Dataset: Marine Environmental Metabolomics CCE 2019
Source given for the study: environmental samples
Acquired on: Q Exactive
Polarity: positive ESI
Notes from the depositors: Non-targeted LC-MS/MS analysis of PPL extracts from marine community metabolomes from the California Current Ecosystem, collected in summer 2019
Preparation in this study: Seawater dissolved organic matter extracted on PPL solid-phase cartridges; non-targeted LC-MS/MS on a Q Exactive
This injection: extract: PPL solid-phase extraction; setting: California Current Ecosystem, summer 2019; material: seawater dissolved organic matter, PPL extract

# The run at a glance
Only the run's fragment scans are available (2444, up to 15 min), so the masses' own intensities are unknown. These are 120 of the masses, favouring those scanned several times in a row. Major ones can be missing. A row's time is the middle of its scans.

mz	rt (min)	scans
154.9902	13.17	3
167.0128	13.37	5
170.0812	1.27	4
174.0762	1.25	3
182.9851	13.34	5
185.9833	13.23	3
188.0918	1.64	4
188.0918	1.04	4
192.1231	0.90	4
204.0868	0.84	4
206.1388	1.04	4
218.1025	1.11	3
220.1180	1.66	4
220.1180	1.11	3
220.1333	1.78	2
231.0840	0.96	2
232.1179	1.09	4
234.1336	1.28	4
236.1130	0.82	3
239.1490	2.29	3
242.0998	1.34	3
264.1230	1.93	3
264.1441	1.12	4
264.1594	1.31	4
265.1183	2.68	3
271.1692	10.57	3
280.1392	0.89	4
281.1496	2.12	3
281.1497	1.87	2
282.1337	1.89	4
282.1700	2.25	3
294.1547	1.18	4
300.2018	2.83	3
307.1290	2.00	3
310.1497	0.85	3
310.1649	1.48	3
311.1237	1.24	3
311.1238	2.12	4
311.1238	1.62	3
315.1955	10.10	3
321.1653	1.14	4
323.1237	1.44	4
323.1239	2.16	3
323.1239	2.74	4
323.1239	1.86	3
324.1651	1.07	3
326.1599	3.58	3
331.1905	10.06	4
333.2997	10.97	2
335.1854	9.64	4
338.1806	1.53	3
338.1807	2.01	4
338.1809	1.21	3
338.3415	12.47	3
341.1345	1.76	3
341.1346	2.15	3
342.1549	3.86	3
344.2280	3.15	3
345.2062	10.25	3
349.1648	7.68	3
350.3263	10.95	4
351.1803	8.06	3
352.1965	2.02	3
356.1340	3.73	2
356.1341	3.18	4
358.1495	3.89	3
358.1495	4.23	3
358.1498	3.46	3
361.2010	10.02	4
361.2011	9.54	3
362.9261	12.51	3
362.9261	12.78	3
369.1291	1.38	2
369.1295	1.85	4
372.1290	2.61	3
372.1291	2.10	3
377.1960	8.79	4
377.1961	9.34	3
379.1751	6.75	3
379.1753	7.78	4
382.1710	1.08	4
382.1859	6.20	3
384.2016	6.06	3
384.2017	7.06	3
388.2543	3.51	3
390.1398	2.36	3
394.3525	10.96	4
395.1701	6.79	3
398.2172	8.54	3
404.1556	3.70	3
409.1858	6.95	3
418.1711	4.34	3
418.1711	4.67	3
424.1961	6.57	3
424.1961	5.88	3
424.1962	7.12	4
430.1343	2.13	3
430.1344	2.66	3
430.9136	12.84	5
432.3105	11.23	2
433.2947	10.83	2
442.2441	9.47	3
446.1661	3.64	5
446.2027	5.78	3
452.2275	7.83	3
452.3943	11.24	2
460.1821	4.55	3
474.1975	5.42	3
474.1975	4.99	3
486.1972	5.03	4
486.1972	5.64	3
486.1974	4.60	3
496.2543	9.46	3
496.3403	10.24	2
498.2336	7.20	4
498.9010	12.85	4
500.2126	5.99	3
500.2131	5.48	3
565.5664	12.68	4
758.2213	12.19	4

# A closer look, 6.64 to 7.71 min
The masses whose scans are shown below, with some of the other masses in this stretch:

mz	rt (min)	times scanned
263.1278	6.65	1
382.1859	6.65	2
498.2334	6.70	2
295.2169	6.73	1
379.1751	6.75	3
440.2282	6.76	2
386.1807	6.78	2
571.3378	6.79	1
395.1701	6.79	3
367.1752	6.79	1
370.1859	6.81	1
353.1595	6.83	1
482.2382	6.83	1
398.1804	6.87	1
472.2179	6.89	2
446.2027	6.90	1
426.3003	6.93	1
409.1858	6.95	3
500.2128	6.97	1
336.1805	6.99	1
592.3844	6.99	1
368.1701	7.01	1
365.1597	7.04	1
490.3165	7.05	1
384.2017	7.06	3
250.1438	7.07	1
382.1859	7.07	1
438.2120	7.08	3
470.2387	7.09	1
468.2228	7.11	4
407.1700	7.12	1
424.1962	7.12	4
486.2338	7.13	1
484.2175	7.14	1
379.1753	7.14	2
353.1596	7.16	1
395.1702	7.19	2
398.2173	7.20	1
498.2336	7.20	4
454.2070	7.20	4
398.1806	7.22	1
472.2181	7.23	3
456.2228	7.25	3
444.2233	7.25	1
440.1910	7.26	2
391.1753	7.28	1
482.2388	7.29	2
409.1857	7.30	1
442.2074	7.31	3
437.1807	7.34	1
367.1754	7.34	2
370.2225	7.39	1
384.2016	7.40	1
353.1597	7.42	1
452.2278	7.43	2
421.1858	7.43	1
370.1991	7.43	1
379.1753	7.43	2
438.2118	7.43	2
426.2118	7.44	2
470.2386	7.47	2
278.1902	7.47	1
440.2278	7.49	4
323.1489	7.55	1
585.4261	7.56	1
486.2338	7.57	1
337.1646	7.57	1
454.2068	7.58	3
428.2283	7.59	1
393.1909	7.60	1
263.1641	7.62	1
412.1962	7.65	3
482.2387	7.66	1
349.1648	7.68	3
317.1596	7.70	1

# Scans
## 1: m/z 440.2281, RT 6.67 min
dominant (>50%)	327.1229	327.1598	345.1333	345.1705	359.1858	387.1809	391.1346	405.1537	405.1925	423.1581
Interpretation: Ion C22H34NO8+, likely [M+NH4]+ of C22H30O8; structure open. Estimated probability 0.91.
Annotated peaks:
  405.1925 C22H29O7+ loss of H2O + NH3
  387.1809 C22H27O6+ loss of 2 H2O + NH3
  359.1858 C21H27O5+
  345.1705 C20H25O5+
  345.1333 C19H21O6+
  327.1598 C20H23O4+
  327.1229 C19H19O5+

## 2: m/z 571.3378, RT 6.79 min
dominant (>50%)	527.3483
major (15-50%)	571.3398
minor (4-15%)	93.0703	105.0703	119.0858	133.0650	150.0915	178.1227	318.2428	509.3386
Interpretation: Ion C32H47N2O7+, likely [M+H]+ of C32H46N2O7; structure open. Estimated probability 0.89.
Annotated peaks:
  571.3398 C32H47N2O7+ (precursor)
  527.3483 C31H47N2O5+ loss of CO2
  509.3386 C31H45N2O4+ loss of CH2O3
  178.1227 C11H16NO+
  150.0915 C9H12NO+
  133.0650 C9H9O+
  119.0858 C9H11+
  105.0703 C8H9+
  93.0703 C7H9+

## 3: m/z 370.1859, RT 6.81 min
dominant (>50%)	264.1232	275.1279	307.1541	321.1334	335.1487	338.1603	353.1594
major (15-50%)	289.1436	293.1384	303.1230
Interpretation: Composition C18H28NO7+; not identified further. Estimated probability 0.99.
Annotated peaks:
  338.1603 C17H24NO6+ loss of CH4O
  321.1334 C17H21O6+
  307.1541 C17H23O5+ loss of CH5NO2
  303.1230 C17H19O5+
  289.1436 C17H21O4+
  275.1279 C16H19O4+
  264.1232 C14H18NO4+

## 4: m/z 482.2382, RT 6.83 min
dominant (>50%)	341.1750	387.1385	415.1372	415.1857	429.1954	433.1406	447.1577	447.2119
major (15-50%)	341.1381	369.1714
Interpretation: Composition C24H36NO9+; not identified further.

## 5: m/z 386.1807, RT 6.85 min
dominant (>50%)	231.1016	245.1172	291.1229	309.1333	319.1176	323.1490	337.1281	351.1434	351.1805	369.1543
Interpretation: Ion C18H28NO8+, likely [M+NH4]+ of C18H24O8; structure open.

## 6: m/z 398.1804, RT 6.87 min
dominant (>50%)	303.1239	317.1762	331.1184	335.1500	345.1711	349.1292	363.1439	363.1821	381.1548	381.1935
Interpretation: Composition C19H28NO8+; not identified further. Estimated probability 1.00.
Annotated peaks:
  381.1548 C19H25O8+ loss of NH3
  349.1292 C18H21O7+
  335.1500 C18H23O6+ loss of CH5NO2
  331.1184 C18H19O6+
  303.1239 C17H19O5+

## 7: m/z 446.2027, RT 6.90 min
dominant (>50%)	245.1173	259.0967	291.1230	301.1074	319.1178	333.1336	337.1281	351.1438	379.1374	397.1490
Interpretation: Ion C20H32NO10+, likely [M+NH4]+ of C20H28O10; structure open.

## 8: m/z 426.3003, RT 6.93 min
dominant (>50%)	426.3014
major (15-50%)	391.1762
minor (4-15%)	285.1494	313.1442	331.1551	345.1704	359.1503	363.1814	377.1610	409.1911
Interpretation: Tentative composition C27H40NO3+. This scan alone may not settle the call.

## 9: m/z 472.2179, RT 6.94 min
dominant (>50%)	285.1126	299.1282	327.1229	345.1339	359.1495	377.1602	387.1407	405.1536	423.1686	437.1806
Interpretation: Ion C22H34NO10+, likely [M+NH4]+ of C22H30O10; structure open.

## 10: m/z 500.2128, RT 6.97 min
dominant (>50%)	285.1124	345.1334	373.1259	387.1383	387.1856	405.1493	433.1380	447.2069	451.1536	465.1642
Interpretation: Composition C23H34NO11+; not identified further. This scan alone may not settle the call.

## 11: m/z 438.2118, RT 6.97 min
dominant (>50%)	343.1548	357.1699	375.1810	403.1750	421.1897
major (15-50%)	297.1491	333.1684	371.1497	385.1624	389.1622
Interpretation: Ion C22H32NO8+, likely [M+NH4]+ of C22H28O8; structure open. Estimated probability 0.94.
Annotated peaks:
  375.1810 C21H27O6+ loss of CH5NO2
  371.1497 C21H23O6+
  357.1699 C21H25O5+
  343.1548 C20H23O5+
  297.1491 C19H21O3+

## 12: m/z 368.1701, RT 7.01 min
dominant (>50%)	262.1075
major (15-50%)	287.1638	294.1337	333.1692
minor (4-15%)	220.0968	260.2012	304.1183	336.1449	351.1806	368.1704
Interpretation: Tentative composition C18H26NO7+. Estimated probability 0.62.
Annotated peaks:
  368.1704 C18H26NO7+ (precursor)
  336.1449 C17H22NO6+ loss of CH4O
  304.1183 C16H18NO5+
  294.1337 C15H20NO5+ loss of C3H6O2
  262.1075 C14H16NO4+
  220.0968 C12H14NO3+

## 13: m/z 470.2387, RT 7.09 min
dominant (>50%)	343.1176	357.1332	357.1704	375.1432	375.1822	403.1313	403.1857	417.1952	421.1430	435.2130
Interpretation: Composition C23H36NO9+; not identified further.

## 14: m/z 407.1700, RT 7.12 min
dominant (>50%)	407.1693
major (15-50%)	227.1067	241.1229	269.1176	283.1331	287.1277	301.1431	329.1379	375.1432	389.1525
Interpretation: Ion C21H27O8+, likely [M+H]+ of C21H26O8; structure open. Estimated probability 0.87.
Annotated peaks:
  407.1693 C21H27O8+ (precursor)
  283.1331 C18H19O3+
  269.1176 C17H17O3+
  241.1229 C16H17O2+
  227.1067 C15H15O2+

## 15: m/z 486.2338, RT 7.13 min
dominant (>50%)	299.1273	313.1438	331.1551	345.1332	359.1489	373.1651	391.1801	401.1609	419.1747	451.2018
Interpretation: Composition C23H36NO10+; not identified further.

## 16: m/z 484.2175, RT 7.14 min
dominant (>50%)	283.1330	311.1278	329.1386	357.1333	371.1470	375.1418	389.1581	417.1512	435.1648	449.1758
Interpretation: Ion C23H34NO10+, likely [M+NH4]+ of C23H30O10; structure open.

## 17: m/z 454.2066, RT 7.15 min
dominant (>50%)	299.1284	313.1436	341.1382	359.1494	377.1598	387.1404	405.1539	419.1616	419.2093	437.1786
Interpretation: Composition C22H32NO9+; not identified further.

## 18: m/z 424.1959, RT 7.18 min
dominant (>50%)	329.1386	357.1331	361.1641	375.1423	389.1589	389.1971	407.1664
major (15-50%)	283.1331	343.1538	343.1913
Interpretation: Appears at about the same time as scan 14, and the two masses fit one molecule, C21H26O8, as [M+H]+ there and [M+NH4]+ here. So this ion is probably C21H30NO8+.
Annotated peaks:
  329.1386 C19H21O5+
  283.1331 C18H19O3+

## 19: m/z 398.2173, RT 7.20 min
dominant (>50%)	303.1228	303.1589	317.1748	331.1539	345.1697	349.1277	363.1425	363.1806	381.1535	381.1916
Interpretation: Ion C20H32NO7+, likely [M+NH4]+ of C20H28O7; structure open.

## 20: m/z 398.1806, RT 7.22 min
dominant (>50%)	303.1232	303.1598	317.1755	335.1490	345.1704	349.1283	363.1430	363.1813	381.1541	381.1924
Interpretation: Ion C19H28NO8+, likely [M+NH4]+ of C19H24O8; structure open. Estimated probability 0.99.
Annotated peaks:
  349.1283 C18H21O7+
  335.1490 C18H23O6+ loss of CH5NO2
  303.1598 C18H23O4+ loss of CH5NO4
  303.1232 C17H19O5+

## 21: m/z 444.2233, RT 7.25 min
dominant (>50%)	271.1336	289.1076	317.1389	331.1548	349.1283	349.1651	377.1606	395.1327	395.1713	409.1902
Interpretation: Ion C21H34NO9+, likely [M+NH4]+ of C21H30O9; structure open.

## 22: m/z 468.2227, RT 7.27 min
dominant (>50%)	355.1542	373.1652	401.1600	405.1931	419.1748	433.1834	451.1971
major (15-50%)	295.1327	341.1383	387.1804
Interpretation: Ion C23H34NO9+, likely [M+NH4]+ of C23H30O9; structure open. Estimated probability 0.96.
Annotated peaks:
  451.1971 C23H31O9+ loss of NH3
  405.1931 C22H29O7+ loss of CH5NO2
  401.1600 C22H25O7+
  387.1804 C22H27O6+
  373.1652 C21H25O6+
  355.1542 C21H23O5+

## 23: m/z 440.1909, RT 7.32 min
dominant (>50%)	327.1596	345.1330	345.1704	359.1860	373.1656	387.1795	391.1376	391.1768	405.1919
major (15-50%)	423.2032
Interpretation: Ion C21H30NO9+, likely [M+NH4]+ of C21H26O9; structure open.

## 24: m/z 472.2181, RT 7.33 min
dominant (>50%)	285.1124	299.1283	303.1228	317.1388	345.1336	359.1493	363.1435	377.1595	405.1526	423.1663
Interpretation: Ion C22H34NO10+, likely [M+NH4]+ of C22H30O10; structure open.

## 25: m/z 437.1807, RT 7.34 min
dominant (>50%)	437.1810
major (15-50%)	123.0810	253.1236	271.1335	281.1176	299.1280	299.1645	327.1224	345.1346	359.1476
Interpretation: Tentative composition C22H29O9+. Estimated probability 0.59.
Annotated peaks:
  437.1810 C22H29O9+ (precursor)
  345.1346 C19H21O6+ loss of C3H8O3
  299.1645 C19H23O3+
  299.1280 C18H19O4+
  271.1335 C17H19O3+
  253.1236 C17H17O2+
  123.0810 C8H11O+

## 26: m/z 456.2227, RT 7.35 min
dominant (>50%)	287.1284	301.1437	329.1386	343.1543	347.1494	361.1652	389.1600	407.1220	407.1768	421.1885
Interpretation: Ion C22H34NO9+, likely [M+NH4]+ of C22H30O9; structure open.

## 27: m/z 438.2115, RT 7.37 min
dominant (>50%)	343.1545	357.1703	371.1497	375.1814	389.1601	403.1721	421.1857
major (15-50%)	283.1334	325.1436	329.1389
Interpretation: Composition C22H32NO8+; not identified further. Estimated probability 1.00. Class: Prenol lipids.
Annotated peaks:
  389.1601 C21H25O7+
  375.1814 C21H27O6+ loss of CH5NO2
  371.1497 C21H23O6+
  357.1703 C21H25O5+
  343.1545 C20H23O5+
  329.1389 C19H21O5+
  325.1436 C20H21O4+

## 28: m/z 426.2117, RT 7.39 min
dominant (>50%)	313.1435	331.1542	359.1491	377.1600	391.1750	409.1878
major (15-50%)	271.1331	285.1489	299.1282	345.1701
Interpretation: Ion C21H32NO8+, likely [M+NH4]+ of C21H28O8; structure open. Estimated probability 0.98.
Annotated peaks:
  409.1878 C21H29O8+ loss of NH3
  377.1600 C20H25O7+
  359.1491 C20H23O6+
  345.1701 C20H25O5+
  331.1542 C19H23O5+
  299.1282 C18H19O4+
  285.1489 C18H21O3+

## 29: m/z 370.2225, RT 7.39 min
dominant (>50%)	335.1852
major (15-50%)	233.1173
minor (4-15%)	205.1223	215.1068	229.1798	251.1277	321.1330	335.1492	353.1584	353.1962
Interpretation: Ion C19H32NO6+, likely [M+NH4]+ of C19H28O6; structure open.

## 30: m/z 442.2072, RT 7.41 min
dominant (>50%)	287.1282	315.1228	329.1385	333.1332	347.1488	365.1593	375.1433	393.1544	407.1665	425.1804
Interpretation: Ion C21H32NO9+, likely [M+NH4]+ of C21H28O9; structure open.

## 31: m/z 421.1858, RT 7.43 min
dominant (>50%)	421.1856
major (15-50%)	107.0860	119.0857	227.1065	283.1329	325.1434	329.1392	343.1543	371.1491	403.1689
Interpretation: Ion C22H29O8+, likely [M+H]+ of C22H28O8; structure open. Estimated probability 0.82.
Annotated peaks:
  421.1856 C22H29O8+ (precursor)
  371.1491 C21H23O6+
  343.1543 C20H23O5+ loss of C2H6O3
  329.1392 C19H21O5+ loss of C3H8O3
  283.1329 C18H19O3+
  227.1065 C15H15O2+
  119.0857 C9H11+
  107.0860 C8H11+

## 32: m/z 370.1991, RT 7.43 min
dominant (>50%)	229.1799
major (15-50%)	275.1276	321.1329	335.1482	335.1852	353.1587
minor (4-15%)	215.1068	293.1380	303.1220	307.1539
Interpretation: LPE 10:0, C15H32NO7P, [M+H]+; lysophosphatidylethanolamine by its class-specific fragments. The spectrum gives chain length, not branching or attachment site.
Annotated peaks:
  229.1799 C13H25O3+

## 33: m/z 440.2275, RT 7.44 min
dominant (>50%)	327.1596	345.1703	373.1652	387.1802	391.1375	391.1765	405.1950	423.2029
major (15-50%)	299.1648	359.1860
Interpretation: Ion C22H34NO8+, likely [M+NH4]+ of C22H30O8; structure open.

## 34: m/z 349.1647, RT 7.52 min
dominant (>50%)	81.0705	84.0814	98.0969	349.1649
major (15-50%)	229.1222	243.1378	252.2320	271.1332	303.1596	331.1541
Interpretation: Precursor loses H2O to 331.1541, CH2O2 to 303.1596. Fragments with one fitting formula: 98.0969 C6H12N+, 84.0814 C5H10N+, 81.0705 C6H9+. Possible markers: 84.0814 (lysine or pipecolate immonium).

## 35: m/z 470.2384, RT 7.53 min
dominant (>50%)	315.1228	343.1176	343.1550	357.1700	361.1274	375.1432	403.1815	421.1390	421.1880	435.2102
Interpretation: Composition C23H36NO9+; not identified further.

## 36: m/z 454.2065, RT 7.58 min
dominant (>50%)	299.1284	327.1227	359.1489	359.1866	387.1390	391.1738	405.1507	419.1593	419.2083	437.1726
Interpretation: Ion C22H32NO9+, likely [M+NH4]+ of C22H28O9; structure open.

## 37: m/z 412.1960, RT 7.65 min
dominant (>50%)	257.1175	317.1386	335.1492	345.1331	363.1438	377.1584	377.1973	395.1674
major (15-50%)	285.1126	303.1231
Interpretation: Ion C20H30NO8+, likely [M+NH4]+ of C20H26O8; structure open.

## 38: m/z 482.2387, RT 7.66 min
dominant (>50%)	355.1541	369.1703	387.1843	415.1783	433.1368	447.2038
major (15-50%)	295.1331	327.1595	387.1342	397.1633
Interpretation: Composition C24H36NO9+; not identified further. This scan alone may not settle the call.

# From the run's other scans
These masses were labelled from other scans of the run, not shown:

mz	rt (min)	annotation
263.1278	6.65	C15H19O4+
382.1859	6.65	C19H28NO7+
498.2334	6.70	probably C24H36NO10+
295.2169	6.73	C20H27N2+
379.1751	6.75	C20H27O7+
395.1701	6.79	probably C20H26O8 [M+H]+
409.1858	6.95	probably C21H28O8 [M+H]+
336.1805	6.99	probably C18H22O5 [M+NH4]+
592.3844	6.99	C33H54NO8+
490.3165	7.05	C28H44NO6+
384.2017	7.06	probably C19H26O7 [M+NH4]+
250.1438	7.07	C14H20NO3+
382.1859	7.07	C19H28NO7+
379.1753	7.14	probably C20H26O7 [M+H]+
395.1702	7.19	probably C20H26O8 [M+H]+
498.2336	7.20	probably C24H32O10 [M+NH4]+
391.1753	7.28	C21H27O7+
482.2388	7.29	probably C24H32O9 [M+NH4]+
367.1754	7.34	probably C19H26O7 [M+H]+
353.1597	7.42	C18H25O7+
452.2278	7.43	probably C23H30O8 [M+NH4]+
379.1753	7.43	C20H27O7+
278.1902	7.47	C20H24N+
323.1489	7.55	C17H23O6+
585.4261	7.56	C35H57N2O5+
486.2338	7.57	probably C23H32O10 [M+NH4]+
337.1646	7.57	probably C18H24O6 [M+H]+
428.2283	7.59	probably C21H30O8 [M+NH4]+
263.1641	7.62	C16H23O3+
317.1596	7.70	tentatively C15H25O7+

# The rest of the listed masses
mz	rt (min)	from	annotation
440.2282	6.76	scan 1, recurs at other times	probably C22H30O8 [M+NH4]+ (perhaps background, or a peak's tail)
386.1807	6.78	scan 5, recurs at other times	probably C18H24O8 [M+NH4]+ (perhaps background, or a peak's tail)
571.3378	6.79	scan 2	probably C32H46N2O7 [M+H]+
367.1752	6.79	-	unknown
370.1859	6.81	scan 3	C18H28NO7+
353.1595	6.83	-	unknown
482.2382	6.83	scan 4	probably C24H36NO9+
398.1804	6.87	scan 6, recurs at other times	C19H28NO8+ (perhaps background, or a peak's tail)
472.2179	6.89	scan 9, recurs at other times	probably C22H30O10 [M+NH4]+ (perhaps background, or a peak's tail)
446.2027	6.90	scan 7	probably C20H28O10 [M+NH4]+
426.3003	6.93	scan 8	tentatively C27H40NO3+
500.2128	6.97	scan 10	probably C23H34NO11+
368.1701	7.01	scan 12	tentatively C18H26NO7+
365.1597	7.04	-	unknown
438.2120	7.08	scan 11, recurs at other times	probably C22H28O8 [M+NH4]+ (perhaps background, or a peak's tail)
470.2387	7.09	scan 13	probably C23H36NO9+
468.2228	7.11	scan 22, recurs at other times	probably C23H30O9 [M+NH4]+ (perhaps background, or a peak's tail)
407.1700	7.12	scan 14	probably C21H26O8 [M+H]+
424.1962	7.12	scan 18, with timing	probably [M+NH4]+ of the molecule that gives 407.1700 (C21H26O8)
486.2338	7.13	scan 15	probably C23H36NO10+
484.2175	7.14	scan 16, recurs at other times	probably C23H30O10 [M+NH4]+ (perhaps background, or a peak's tail)
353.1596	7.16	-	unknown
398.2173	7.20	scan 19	probably C20H28O7 [M+NH4]+
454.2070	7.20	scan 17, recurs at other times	probably C22H32NO9+ (perhaps background, or a peak's tail)
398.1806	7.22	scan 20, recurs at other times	probably C19H24O8 [M+NH4]+ (perhaps background, or a peak's tail)
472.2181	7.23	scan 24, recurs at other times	probably C22H30O10 [M+NH4]+ (perhaps background, or a peak's tail)
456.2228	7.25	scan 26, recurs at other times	probably C22H30O9 [M+NH4]+ (perhaps background, or a peak's tail)
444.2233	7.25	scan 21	probably C21H30O9 [M+NH4]+
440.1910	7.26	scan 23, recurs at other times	probably C21H26O9 [M+NH4]+ (perhaps background, or a peak's tail)
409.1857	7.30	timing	probably [M+H-H2O]+ of the molecule that gives 444.2233 (C21H30O9)
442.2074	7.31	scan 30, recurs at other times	probably C21H28O9 [M+NH4]+ (perhaps background, or a peak's tail)
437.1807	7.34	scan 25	tentatively C22H29O9+
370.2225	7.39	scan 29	probably C19H28O6 [M+NH4]+
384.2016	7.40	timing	probably [M+NH4]+ of the molecule that gives 367.1754 (C19H26O7)
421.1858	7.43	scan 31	probably C22H28O8 [M+H]+
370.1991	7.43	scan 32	LPE 10:0, C15H32NO7P [M+H]+
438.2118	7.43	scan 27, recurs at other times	C22H32NO8+ (perhaps background, or a peak's tail)
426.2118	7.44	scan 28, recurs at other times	probably C21H28O8 [M+NH4]+ (perhaps background, or a peak's tail)
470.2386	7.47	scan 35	probably C23H36NO9+
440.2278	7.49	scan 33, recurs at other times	probably C22H30O8 [M+NH4]+ (perhaps background, or a peak's tail)
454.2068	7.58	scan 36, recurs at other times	probably C22H28O9 [M+NH4]+ (perhaps background, or a peak's tail)
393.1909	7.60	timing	probably [M+H-H2O]+ of the molecule that gives 428.2283 (C21H30O8)
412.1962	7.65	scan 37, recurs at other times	probably C20H26O8 [M+NH4]+ (perhaps background, or a peak's tail)
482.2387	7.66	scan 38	probably C24H36NO9+
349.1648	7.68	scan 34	unknown

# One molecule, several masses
- At 7.12 min, 2 masses probably come from one molecule, C21H26O8: 407.1700 [M+H]+ and 424.1962 [M+NH4]+.
- At 7.25 min, 2 masses probably come from one molecule, C21H30O9: 444.2233 [M+NH4]+ and 409.1857 [M+H-H2O]+.
- At 7.34 min, 2 masses probably come from one molecule, C19H26O7: 367.1754 [M+H]+ and 384.2016 [M+NH4]+.
- At 7.59 min, 2 masses probably come from one molecule, C21H30O8: 428.2283 [M+NH4]+ and 393.1909 [M+H-H2O]+.